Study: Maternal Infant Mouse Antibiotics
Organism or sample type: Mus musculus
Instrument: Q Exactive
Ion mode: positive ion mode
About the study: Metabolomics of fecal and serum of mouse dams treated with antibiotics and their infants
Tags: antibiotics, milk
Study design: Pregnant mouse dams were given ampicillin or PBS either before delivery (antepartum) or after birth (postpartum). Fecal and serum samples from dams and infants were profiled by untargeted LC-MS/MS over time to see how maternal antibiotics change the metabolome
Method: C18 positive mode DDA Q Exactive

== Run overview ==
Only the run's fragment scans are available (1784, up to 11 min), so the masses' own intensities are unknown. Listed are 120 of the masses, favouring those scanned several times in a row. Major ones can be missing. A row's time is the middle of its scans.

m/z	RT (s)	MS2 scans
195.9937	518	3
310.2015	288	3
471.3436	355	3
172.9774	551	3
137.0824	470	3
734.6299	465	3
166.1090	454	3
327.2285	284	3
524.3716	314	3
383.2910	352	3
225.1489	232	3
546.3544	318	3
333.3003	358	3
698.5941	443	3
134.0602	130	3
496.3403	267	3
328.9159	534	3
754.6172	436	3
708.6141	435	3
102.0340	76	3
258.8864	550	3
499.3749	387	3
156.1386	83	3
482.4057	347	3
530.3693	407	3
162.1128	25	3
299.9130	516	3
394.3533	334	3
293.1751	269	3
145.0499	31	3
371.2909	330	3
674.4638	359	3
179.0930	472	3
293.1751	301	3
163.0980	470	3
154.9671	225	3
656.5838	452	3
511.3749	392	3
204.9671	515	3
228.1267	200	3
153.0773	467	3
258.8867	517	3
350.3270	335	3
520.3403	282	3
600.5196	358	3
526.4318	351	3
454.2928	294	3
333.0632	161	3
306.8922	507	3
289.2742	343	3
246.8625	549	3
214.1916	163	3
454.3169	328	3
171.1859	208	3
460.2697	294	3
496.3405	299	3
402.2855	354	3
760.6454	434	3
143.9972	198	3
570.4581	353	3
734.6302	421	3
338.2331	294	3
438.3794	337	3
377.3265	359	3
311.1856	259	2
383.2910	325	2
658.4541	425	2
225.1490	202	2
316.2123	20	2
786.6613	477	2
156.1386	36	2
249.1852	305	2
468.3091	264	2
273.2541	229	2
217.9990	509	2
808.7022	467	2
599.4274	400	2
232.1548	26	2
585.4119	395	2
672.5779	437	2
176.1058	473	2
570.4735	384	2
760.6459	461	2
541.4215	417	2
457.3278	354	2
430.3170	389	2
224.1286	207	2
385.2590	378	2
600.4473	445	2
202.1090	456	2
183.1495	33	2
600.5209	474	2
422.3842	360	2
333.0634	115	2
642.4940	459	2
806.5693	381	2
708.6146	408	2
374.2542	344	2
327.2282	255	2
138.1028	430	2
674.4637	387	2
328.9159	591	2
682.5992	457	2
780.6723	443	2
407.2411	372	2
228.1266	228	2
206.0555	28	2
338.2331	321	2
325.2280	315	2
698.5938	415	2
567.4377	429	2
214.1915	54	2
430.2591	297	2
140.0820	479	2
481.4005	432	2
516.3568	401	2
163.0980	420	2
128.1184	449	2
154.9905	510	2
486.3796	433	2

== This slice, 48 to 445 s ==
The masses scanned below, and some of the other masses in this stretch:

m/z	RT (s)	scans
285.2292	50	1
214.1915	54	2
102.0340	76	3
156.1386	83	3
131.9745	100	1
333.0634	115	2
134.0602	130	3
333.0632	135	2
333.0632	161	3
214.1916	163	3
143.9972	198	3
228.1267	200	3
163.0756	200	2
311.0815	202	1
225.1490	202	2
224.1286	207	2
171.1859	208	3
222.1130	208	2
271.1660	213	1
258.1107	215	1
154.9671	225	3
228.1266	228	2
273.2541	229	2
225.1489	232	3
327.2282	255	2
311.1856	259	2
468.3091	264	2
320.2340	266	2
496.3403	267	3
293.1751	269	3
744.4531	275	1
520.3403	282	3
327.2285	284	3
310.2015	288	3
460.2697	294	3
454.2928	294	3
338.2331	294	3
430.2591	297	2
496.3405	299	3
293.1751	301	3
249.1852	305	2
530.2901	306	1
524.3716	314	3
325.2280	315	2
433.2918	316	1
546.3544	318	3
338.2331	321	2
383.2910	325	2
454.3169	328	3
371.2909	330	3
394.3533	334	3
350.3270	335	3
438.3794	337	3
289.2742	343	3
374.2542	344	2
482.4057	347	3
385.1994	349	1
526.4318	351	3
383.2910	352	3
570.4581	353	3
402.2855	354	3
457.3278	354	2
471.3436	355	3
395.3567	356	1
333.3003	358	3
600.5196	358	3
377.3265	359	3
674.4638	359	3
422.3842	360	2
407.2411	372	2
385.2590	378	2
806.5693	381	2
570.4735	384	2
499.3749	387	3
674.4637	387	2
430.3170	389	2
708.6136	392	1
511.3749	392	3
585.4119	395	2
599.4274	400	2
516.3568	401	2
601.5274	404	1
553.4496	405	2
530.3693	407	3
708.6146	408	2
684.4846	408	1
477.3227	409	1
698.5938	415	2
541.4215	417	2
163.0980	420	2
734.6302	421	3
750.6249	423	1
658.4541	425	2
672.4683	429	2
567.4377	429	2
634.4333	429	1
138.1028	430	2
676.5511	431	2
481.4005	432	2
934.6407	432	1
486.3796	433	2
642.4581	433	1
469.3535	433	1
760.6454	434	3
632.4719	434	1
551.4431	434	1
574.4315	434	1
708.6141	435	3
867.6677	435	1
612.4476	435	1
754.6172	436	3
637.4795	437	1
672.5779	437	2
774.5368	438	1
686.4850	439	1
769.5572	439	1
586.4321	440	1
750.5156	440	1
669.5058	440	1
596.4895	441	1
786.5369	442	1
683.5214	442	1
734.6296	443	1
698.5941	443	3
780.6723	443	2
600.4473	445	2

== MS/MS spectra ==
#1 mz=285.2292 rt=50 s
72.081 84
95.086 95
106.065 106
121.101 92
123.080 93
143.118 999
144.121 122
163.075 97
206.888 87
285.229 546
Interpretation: Possibly a dimer of the ion at 143.118. By mass alone: 143.118 C7H15N2O+, 121.101 C9H13+, 106.065 C7H8N+, 95.086 C7H11+, 72.081 C4H10N+. Tentative formulas, best first: C14H29N4O2+, score 0.19.

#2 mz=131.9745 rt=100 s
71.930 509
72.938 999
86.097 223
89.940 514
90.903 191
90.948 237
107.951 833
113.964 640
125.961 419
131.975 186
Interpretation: Likely inorganic or metal-containing ion. Confidence 0.80.

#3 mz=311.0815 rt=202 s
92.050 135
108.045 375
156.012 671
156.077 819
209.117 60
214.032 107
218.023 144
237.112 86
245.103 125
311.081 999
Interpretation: Level 3: C12H14N4O4S | [M+H]+ | Sulfadimethoxine or isomer | c1cc(N)ccc1S(=O)(=O)Nc1cc(OC)nc(OC)n1 Alternative with the same formula: Sulfadoxine (COc1ncnc(NS(=O)(=O)c2ccc(N)cc2)c1OC).
Peak formulas, by exact mass:
  92.050 C6H6N+
  108.045 C6H6NO+
  156.012 C6H6NO2S+ (loss of C6H9N3O2)
  156.077 C6H10N3O2+ (loss of C6H5NO2S)
  218.023 C6H8N3O4S+ (loss of C6H7N)
  245.103 C12H13N4O2+ (loss of H2O2S)
  311.081 C12H15N4O4S+ (precursor)

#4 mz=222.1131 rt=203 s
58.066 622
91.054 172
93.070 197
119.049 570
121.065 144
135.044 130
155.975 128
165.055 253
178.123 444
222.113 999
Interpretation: The ion is C12H16NO3+. Confidence 1.00.
Peak formulas, by exact mass:
  58.066 C3H8N+ (loss of C9H8O3)
  91.054 C7H7+ (loss of C5H9NO3)
  93.070 C7H9+ (loss of C5H7NO3)
  119.049 C8H7O+ (loss of C4H9NO2)
  121.065 C8H9O+ (loss of C4H7NO2)
  135.044 C8H7O2+ (loss of C4H9NO)
  165.055 C9H9O3+ (loss of C3H7N)
  178.123 C11H16NO+ (loss of CO2)
  222.113 C12H16NO3+ (precursor)

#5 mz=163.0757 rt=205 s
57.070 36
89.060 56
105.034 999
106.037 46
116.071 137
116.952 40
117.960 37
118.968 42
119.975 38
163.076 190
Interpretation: The ion is C10H11O2+. Possibly formed in the source. Confidence 0.97.
Peak formulas, by exact mass:
  105.034 C7H5O+ (loss of C3H6O)
  163.076 C10H11O2+ (precursor)

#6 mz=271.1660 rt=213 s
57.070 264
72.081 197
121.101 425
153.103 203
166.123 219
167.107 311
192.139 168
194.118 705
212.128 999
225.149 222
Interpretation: Ion C13H23N2O4+, likely [M+NH4]+ of C13H19NO4; structure open. Confidence 0.73.
Peak formulas, by exact mass:
  57.070 C4H9+
  72.081 C4H10N+ (loss of C9H13NO4)
  121.101 C9H13+ (loss of C4H10N2O4)
  153.103 C8H13N2O+ (loss of C5H10O3)
  166.123 C10H16NO+ (loss of C3H7NO3)
  167.107 C10H15O2+ (loss of C3H8N2O2)
  192.139 C12H18NO+ (loss of CH5NO3)
  194.118 C11H16NO2+ (loss of C2H7NO2)
  212.128 C11H18NO3+ (loss of C2H5NO)

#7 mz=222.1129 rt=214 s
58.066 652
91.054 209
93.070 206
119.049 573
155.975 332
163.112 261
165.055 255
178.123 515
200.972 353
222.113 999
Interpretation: The ion is C12H16NO3+. Confidence 1.00.
Peak formulas, by exact mass:
  58.066 C3H8N+ (loss of C9H8O3)
  91.054 C7H7+ (loss of C5H9NO3)
  93.070 C7H9+ (loss of C5H7NO3)
  119.049 C8H7O+ (loss of C4H9NO2)
  163.112 C11H15O+ (loss of CHNO2)
  165.055 C9H9O3+ (loss of C3H7N)
  178.123 C11H16NO+ (loss of CO2)
  222.113 C12H16NO3+ (precursor)

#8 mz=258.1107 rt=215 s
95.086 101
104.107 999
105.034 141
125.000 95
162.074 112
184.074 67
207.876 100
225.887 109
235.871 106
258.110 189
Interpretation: The ion is C8H21NO6P+. Confidence 1.00.
Peak formulas, by exact mass:
  95.086 C7H11+
  104.107 C5H14NO+ (loss of C3H7O5P)
  105.034 C7H5O+
  125.000 C2H6O4P+ (loss of C6H15NO2)
  184.074 C5H15NO4P+ (loss of C3H6O2)
  258.110 C8H21NO6P+ (precursor)

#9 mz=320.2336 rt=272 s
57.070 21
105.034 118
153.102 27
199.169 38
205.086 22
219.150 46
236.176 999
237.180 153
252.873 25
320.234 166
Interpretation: Tentative formulas, best first: C18H30N3O2+, score 0.49.

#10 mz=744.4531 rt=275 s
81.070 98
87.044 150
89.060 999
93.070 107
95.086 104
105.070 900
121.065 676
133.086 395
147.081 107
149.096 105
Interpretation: By mass alone: 149.096 C10H13O+, 133.086 C6H13O3+, 121.065 C8H9O+, 105.070 C8H9+, 95.086 C7H11+, 93.070 C7H9+, 89.060 C4H9O2+, 87.044 C4H7O2+, 81.070 C6H9+. Commonly read as 133.086 (polyethylene glycol unit), 89.060 (polyethylene glycol unit), though other structures fit.

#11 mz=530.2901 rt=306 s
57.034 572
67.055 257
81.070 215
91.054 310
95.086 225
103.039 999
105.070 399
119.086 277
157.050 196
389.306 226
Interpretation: Best ion formula, uncertain: C26H45NO8P+.
Peak formulas, by exact mass:
  57.034 C3H5O+
  67.055 C5H7+
  81.070 C6H9+
  91.054 C7H7+
  95.086 C7H11+
  103.039 C4H7O3+
  105.070 C8H9+
  119.086 C9H11+
  157.050 C7H9O4+
  389.306 C25H41O3+ (loss of CH4NO5P)

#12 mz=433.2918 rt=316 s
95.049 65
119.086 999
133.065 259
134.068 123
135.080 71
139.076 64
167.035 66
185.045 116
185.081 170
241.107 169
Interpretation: By mass alone: 139.076 C8H11O2+, 135.080 C9H11O+, 119.086 C9H11+, 95.049 C6H7O+. Tentative formulas, best first: C21H41N2O7+, score 0.16.

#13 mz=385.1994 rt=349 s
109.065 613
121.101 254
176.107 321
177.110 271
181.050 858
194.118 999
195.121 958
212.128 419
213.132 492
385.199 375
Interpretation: Best ion formula, uncertain: C21H30NaO5+. Another ion of the same compound would help confirm this.

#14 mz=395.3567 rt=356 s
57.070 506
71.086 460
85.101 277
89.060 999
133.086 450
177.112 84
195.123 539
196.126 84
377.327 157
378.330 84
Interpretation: Ion C21H48NO5+, likely [M+NH4]+ of C21H44O5; structure open. Confidence 0.90. Likely class: Organooxygen compounds. The selected precursor is its M+1 isotope peak.

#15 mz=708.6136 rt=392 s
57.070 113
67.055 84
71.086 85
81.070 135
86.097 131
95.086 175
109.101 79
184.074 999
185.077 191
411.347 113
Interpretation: By mass alone: 109.101 C8H13+, 95.086 C7H11+, 86.097 C5H12N+, 81.070 C6H9+, 71.086 C5H11+, 67.055 C5H7+, 57.070 C4H9+.

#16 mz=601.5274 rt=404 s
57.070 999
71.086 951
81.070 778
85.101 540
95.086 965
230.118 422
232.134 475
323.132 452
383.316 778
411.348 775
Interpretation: By mass alone: 95.086 C7H11+, 85.101 C6H13+, 81.070 C6H9+, 71.086 C5H11+, 57.070 C4H9+.

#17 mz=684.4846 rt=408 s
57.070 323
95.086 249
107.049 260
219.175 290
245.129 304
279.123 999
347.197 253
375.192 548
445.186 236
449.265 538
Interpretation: By mass alone: 107.049 C7H7O+, 95.086 C7H11+, 57.070 C4H9+.

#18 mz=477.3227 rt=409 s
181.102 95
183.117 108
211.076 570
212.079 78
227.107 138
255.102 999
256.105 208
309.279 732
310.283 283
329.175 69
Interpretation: Best ion formula, uncertain: C28H45O6+. Confidence 0.54.
Peak formulas, by exact mass:
  181.102 C14H13+
  183.117 C14H15+
  211.076 C14H11O2+
  227.107 C15H15O2+
  255.102 C16H15O3+
  309.279 C20H37O2+ (loss of C8H8O4)

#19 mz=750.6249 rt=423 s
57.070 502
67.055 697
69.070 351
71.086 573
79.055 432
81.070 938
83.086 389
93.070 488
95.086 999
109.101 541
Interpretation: Tentative formulas, best first: C45H84NO7+, score 0.89. Under C45H84NO7+: fragment formulas: 109.101 C8H13+, 95.086 C7H11+, 93.070 C7H9+, 83.086 C6H11+, 81.070 C6H9+, 79.055 C6H7+, 71.086 C5H11+, 69.070 C5H9+, 67.055 C5H7+, 57.070 C4H9+.

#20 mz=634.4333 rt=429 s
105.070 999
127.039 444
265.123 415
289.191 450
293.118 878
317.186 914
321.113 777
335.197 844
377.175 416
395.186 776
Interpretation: By mass alone: 127.039 C6H7O3+, 105.070 C8H9+.

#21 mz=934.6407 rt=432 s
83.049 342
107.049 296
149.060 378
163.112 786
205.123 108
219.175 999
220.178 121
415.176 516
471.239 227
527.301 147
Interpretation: [M+NH4]+ of C56H84O10; best candidate, uncertain: CC(C)(C)c1cc(CCC(=O)OCC(CO)(COC(=O)CCc2cc(C(C)(C)C)c(O)c(C(C)(C)C)c2)COC(=O)CCc2cc(C(C)(C)C)c(O)c(C(C)(C)C)c2)cc(C(C)(C)C)c1O. Confidence 0.68.
Chance of each structure for C56H84O10 [M+NH4]+:
  CC(C)(C)c1cc(CCC(=O)OCC(CO)(COC(=O)CCc2cc(C(C)(C)C)c(O)c(C(C)(C)C)c2)COC(=O)CCc2cc(C(C)(C)C)c(O)c(C(C)(C)C)c2)cc(C(C)(C)C)c1O: 68%
  none of these: 32%
Peak formulas, by exact mass:
  83.049 C5H7O+
  107.049 C7H7O+
  149.060 C9H9O2+
  163.112 C11H15O+
  205.123 C13H17O2+
  219.175 C15H23O+
  415.176 C23H27O7+
  471.239 C27H35O7+
  527.301 C31H43O7+

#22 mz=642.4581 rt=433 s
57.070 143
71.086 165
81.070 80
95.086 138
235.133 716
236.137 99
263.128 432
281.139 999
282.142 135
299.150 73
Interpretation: By mass alone: 95.086 C7H11+, 81.070 C6H9+, 71.086 C5H11+, 57.070 C4H9+.

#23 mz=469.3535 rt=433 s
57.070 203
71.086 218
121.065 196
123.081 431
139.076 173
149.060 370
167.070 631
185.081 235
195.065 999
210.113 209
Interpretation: Ion C27H49O6+, likely [M+H]+ of C27H48O6; structure open. Confidence 0.74.
Peak formulas, by exact mass:
  57.070 C4H9+
  71.086 C5H11+
  121.065 C8H9O+
  123.081 C8H11O+
  139.076 C8H11O2+
  149.060 C9H9O2+
  167.070 C9H11O3+
  185.081 C9H13O4+
  195.065 C10H11O4+

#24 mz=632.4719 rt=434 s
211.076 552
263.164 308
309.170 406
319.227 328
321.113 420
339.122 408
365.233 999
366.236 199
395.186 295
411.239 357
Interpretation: Not annotated.

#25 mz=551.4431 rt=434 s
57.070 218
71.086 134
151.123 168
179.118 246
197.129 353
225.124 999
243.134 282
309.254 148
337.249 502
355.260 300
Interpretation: Best ion formula, uncertain: C32H59N2O5+. Confidence 0.76.
Peak formulas, by exact mass:
  57.070 C4H9+
  71.086 C5H11+
  151.123 C9H15N2+
  179.118 C10H15N2O+
  197.129 C10H17N2O2+
  225.124 C11H17N2O3+
  243.134 C11H19N2O4+
  309.254 C18H33N2O2+
  337.249 C19H33N2O3+
  355.260 C19H35N2O4+ (loss of C13H24O)

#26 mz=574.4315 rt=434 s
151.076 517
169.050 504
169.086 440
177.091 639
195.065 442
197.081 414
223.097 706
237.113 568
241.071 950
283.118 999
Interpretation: Ion C31H60NO8+, likely [M+NH4]+ of C31H56O8; structure open. Confidence 0.74.
Peak formulas, by exact mass:
  151.076 C9H11O2+
  169.050 C8H9O4+
  169.086 C9H13O3+
  177.091 C11H13O2+
  195.065 C10H11O4+
  197.081 C10H13O4+
  223.097 C12H15O4+
  237.113 C13H17O4+
  241.071 C11H13O6+
  283.118 C14H19O6+

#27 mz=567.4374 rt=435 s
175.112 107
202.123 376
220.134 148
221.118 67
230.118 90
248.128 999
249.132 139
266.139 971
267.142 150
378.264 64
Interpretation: Best ion formula, uncertain: C32H59N2O6+. Confidence 0.66.
Peak formulas, by exact mass:
  175.112 C12H15O+
  202.123 C13H16NO+
  220.134 C13H18NO2+
  221.118 C13H17O3+
  230.118 C14H16NO2+
  248.128 C14H18NO3+
  266.139 C14H20NO4+
  378.264 C22H36NO4+ (loss of C10H23NO2)

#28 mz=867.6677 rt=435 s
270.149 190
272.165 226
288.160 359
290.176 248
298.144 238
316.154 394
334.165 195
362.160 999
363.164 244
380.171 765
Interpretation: Unknown.

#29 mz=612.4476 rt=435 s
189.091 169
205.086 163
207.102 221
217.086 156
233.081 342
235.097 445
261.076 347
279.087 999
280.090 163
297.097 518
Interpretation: Best ion formula, uncertain: C34H62NO8+. Confidence 0.54.
Peak formulas, by exact mass:
  189.091 C12H13O2+
  205.086 C12H13O3+
  207.102 C12H15O3+
  217.086 C13H13O3+
  233.081 C13H13O4+
  235.097 C13H15O4+
  261.076 C14H13O5+
  279.087 C14H15O6+
  297.097 C14H17O7+

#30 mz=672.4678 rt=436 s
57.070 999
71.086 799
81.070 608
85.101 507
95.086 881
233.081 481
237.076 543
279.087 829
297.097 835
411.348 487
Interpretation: Best ion formula, uncertain: C36H66NO10+. Confidence 0.53.
Peak formulas, by exact mass:
  57.070 C4H9+
  71.086 C5H11+
  81.070 C6H9+
  85.101 C6H13+
  95.086 C7H11+
  233.081 C13H13O4+
  237.076 C12H13O5+
  279.087 C14H15O6+
  297.097 C14H17O7+
  411.348 C25H47O4+

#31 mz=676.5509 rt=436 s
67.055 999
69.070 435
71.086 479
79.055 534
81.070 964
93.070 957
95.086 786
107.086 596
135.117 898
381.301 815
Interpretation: [M+NH4]+ of TG 38:4, C41H70O6 (rule-based lipid annotation).
Peak formulas, by exact mass:
  67.055 C5H7+
  69.070 C5H9+
  71.086 C5H11+
  79.055 C6H7+
  81.070 C6H9+
  93.070 C7H9+
  95.086 C7H11+
  107.086 C8H11+
  135.117 C10H15+
  381.301 C23H41O4+

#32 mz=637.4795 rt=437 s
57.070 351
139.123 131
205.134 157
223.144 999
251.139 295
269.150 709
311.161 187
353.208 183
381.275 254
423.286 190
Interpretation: Best ion formula, uncertain: C36H65N2O7+. Confidence 0.50.
Peak formulas, by exact mass:
  57.070 C4H9+
  139.123 C8H15N2+
  205.134 C12H17N2O+
  223.144 C12H19N2O2+
  251.139 C13H19N2O3+
  269.150 C13H21N2O4+
  311.161 C15H23N2O5+
  353.208 C18H29N2O5+
  381.275 C21H37N2O4+
  423.286 C23H39N2O5+

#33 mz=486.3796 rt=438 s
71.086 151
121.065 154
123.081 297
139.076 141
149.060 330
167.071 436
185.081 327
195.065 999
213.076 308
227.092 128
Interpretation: Comes out with scan 23, and the two masses fit one molecule, C27H48O6, as [M+H]+ there and [M+NH4]+ here. The ion is then C27H52NO6+.
Peak formulas, by exact mass:
  71.086 C5H11+
  121.065 C8H9O+
  123.081 C8H11O+
  139.076 C8H11O2+
  149.060 C9H9O2+
  167.071 C9H11O3+
  185.081 C9H13O4+
  195.065 C10H11O4+
  213.076 C10H13O5+
  227.092 C11H15O5+

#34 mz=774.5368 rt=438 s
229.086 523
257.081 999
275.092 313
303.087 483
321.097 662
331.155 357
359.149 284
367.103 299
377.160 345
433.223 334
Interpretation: No annotation.

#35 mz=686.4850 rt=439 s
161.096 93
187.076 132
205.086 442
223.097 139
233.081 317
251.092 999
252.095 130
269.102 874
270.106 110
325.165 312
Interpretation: Ion C37H68NO10+, likely [M+NH4]+ of C37H64O10; structure open. Confidence 0.74.
Peak formulas, by exact mass:
  161.096 C11H13O+
  187.076 C12H11O2+
  205.086 C12H13O3+
  223.097 C12H15O4+
  233.081 C13H13O4+
  251.092 C13H15O5+
  269.102 C13H17O6+
  325.165 C17H25O6+

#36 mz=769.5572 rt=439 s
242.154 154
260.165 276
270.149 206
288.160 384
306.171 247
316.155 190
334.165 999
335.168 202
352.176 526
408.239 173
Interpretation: Not annotated.

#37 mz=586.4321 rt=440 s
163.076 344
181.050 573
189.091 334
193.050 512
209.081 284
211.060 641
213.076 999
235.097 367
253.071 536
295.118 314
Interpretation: Ion C32H60NO8+, likely [M+NH4]+ of C32H56O8; structure open. This scan alone may not settle the call. Confidence 0.72.
Peak formulas, by exact mass:
  163.076 C10H11O2+
  181.050 C9H9O4+
  189.091 C12H13O2+
  193.050 C10H9O4+
  209.081 C11H13O4+
  211.060 C10H11O5+
  213.076 C10H13O5+
  235.097 C13H15O4+
  253.071 C12H13O6+
  295.118 C15H19O6+

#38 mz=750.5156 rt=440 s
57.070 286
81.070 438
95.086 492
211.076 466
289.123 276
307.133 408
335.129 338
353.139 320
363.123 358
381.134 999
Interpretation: By mass alone: 95.086 C7H11+, 81.070 C6H9+, 57.070 C4H9+.

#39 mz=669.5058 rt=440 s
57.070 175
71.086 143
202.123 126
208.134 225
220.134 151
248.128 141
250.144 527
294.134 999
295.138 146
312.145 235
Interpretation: Tentative formulas, best first: C37H69N2O8+, score 0.80. Under C37H69N2O8+: fragment formulas: 312.145 C15H22NO6+, 294.134 C15H20NO5+, 250.144 C14H20NO3+, 248.128 C14H18NO3+, 220.134 C13H18NO2+, 208.134 C12H18NO2+, 202.123 C13H16NO+, 71.086 C5H11+, 57.070 C4H9+.

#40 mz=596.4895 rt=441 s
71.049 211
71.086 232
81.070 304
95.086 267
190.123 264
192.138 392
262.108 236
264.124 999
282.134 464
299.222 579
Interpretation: The ion is C35H66NO6+. Confidence 1.00.
Peak formulas, by exact mass:
  71.049 C4H7O+
  71.086 C5H11+
  81.070 C6H9+
  95.086 C7H11+
  190.123 C12H16NO+
  192.138 C12H18NO+
  264.124 C14H18NO4+
  282.134 C14H20NO5+
  299.222 C17H31O4+

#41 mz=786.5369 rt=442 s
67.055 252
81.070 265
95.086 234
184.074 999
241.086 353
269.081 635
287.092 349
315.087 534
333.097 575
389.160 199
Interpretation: By mass alone: 95.086 C7H11+, 81.070 C6H9+, 67.055 C5H7+.

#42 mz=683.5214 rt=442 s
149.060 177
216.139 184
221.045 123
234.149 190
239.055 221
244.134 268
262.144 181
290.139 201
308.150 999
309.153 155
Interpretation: Best ion formula, uncertain: C38H71N2O8+. Confidence 0.59.
Peak formulas, by exact mass:
  149.060 C9H9O2+
  216.139 C14H18NO+
  221.045 C11H9O5+
  234.149 C14H20NO2+
  239.055 C11H11O6+
  244.134 C15H18NO2+
  262.144 C15H20NO3+
  290.139 C16H20NO4+
  308.150 C16H22NO5+

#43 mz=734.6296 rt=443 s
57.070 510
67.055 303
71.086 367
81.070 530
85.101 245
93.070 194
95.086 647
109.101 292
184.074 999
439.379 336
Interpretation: The ion is best explained as C45H84NO6+.
Peak formulas, by exact mass:
  57.070 C4H9+
  67.055 C5H7+
  71.086 C5H11+
  81.070 C6H9+
  85.101 C6H13+
  93.070 C7H9+
  95.086 C7H11+
  109.101 C8H13+
  439.379 C27H51O4+

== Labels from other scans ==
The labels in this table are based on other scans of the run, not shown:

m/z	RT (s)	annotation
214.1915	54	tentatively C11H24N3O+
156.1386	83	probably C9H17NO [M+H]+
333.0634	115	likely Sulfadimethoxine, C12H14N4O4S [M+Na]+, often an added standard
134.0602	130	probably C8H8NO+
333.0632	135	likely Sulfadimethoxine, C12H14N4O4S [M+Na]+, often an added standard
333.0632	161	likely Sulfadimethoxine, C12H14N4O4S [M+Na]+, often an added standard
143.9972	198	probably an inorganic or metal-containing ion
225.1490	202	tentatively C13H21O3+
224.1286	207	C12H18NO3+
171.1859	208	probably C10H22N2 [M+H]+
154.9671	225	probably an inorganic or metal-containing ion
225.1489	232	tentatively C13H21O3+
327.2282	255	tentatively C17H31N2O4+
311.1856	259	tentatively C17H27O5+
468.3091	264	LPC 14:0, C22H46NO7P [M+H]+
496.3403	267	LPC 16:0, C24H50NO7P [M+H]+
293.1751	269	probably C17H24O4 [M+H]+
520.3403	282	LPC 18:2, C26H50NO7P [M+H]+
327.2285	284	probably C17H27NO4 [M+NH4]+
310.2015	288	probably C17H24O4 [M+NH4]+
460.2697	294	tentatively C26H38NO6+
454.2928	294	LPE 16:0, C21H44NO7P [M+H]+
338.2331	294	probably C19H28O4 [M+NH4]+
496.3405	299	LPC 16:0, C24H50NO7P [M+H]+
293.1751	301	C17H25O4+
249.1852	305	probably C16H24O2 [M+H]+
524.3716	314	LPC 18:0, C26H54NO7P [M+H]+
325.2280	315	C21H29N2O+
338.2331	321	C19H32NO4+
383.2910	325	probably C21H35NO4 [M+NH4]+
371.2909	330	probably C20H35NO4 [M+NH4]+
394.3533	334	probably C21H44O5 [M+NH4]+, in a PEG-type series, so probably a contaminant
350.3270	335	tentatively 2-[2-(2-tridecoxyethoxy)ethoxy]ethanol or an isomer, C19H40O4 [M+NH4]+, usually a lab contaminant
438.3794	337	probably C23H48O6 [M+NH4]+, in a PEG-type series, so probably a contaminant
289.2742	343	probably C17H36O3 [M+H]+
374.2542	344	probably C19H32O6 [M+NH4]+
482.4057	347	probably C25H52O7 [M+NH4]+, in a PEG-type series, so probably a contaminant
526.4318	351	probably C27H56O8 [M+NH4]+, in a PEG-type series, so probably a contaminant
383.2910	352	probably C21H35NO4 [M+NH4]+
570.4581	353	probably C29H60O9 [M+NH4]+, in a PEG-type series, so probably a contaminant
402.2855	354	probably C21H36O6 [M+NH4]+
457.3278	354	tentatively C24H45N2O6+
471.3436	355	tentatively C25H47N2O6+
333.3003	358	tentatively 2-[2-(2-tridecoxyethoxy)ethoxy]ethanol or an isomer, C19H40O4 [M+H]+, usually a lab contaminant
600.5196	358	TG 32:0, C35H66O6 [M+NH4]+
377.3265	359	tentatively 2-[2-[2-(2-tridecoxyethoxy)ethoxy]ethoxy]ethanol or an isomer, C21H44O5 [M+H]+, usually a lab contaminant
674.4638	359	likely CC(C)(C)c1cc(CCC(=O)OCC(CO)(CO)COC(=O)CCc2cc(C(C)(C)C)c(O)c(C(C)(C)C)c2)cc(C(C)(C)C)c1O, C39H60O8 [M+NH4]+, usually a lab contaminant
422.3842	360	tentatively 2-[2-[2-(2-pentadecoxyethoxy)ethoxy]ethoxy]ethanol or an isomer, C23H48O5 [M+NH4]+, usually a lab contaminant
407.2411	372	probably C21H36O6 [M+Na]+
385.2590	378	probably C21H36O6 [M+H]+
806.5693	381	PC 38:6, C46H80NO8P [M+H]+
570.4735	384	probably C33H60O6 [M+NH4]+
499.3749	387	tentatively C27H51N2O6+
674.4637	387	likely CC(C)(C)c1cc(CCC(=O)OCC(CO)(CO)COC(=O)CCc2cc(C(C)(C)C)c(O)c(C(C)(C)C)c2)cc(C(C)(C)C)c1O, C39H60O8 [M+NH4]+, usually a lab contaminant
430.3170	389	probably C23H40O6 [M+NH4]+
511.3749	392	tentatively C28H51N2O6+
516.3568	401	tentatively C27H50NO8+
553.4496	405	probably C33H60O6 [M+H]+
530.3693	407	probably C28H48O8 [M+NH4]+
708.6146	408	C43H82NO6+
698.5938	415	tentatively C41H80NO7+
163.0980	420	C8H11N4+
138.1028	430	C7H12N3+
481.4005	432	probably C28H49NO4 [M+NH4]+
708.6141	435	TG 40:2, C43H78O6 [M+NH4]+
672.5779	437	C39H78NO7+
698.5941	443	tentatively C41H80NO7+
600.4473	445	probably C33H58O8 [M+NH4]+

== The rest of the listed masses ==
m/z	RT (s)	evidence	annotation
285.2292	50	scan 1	no label
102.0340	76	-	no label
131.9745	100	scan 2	probably an inorganic or metal-containing ion
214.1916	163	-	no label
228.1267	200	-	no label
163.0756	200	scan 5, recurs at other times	C10H11O2+ (perhaps background, or a peak's tail)
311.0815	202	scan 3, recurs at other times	tentatively Sulfadimethoxine or an isomer, C12H14N4O4S [M+H]+, often an added standard (perhaps background, or a peak's tail)
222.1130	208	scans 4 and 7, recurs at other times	C12H16NO3+ (perhaps background, or a peak's tail)
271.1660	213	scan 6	probably C13H19NO4 [M+NH4]+
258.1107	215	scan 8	C8H21NO6P+
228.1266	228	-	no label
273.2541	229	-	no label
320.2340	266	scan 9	no label
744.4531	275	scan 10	no label
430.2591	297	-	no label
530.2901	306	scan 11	tentatively C26H45NO8P+
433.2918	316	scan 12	no label
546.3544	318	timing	probably [M+Na]+ of the molecule that gives 524.3716 (LPC 18:0)
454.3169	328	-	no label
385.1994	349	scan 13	tentatively C21H30NaO5+
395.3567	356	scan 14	perhaps an isotope peak of C21H48NO5+
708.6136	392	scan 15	no label
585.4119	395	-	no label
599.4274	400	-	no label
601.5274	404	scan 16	no label
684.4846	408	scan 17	no label
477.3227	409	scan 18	tentatively C28H45O6+
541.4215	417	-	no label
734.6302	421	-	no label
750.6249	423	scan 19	no label
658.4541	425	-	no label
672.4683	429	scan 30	tentatively C36H66NO10+
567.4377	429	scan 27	tentatively C32H59N2O6+
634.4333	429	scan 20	no label
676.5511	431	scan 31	TG 38:4, C41H70O6 [M+NH4]+
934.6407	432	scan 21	tentatively CC(C)(C)c1cc(CCC(=O)OCC(CO)(COC(=O)CCc2cc(C(C)(C)C)c(O)c(C(C)(C)C)c2)COC(=O)CCc2cc(C(C)(C)C)c(O)c(C(C)(C)C)c2)cc(C(C)(C)C)c1O, C56H84O10 [M+NH4]+, usually a lab contaminant
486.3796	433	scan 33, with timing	probably [M+NH4]+ of the molecule that gives 469.3535 (C27H48O6)
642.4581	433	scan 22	no label
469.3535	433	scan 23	probably C27H48O6 [M+H]+
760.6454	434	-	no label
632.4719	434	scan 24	no label
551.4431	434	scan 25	tentatively C32H59N2O5+
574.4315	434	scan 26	probably C31H56O8 [M+NH4]+
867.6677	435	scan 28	no label
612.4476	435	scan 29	tentatively C34H62NO8+
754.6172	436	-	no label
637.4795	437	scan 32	tentatively C36H65N2O7+
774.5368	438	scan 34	no label
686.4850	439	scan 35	probably C37H64O10 [M+NH4]+
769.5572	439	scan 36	no label
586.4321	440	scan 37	probably C32H56O8 [M+NH4]+
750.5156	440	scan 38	no label
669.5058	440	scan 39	no label
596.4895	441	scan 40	C35H66NO6+
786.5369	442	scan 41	no label
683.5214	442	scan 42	tentatively C38H71N2O8+
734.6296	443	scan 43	C45H84NO6+
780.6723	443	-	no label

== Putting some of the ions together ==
- At 314 s, 2 masses probably come from one molecule, LPC 18:0 (C26H54NO7P): 524.3716 [M+H]+ and 546.3544 [M+Na]+.
- At 433 s, 2 masses probably come from one molecule, C27H48O6: 469.3535 [M+H]+ and 486.3796 [M+NH4]+.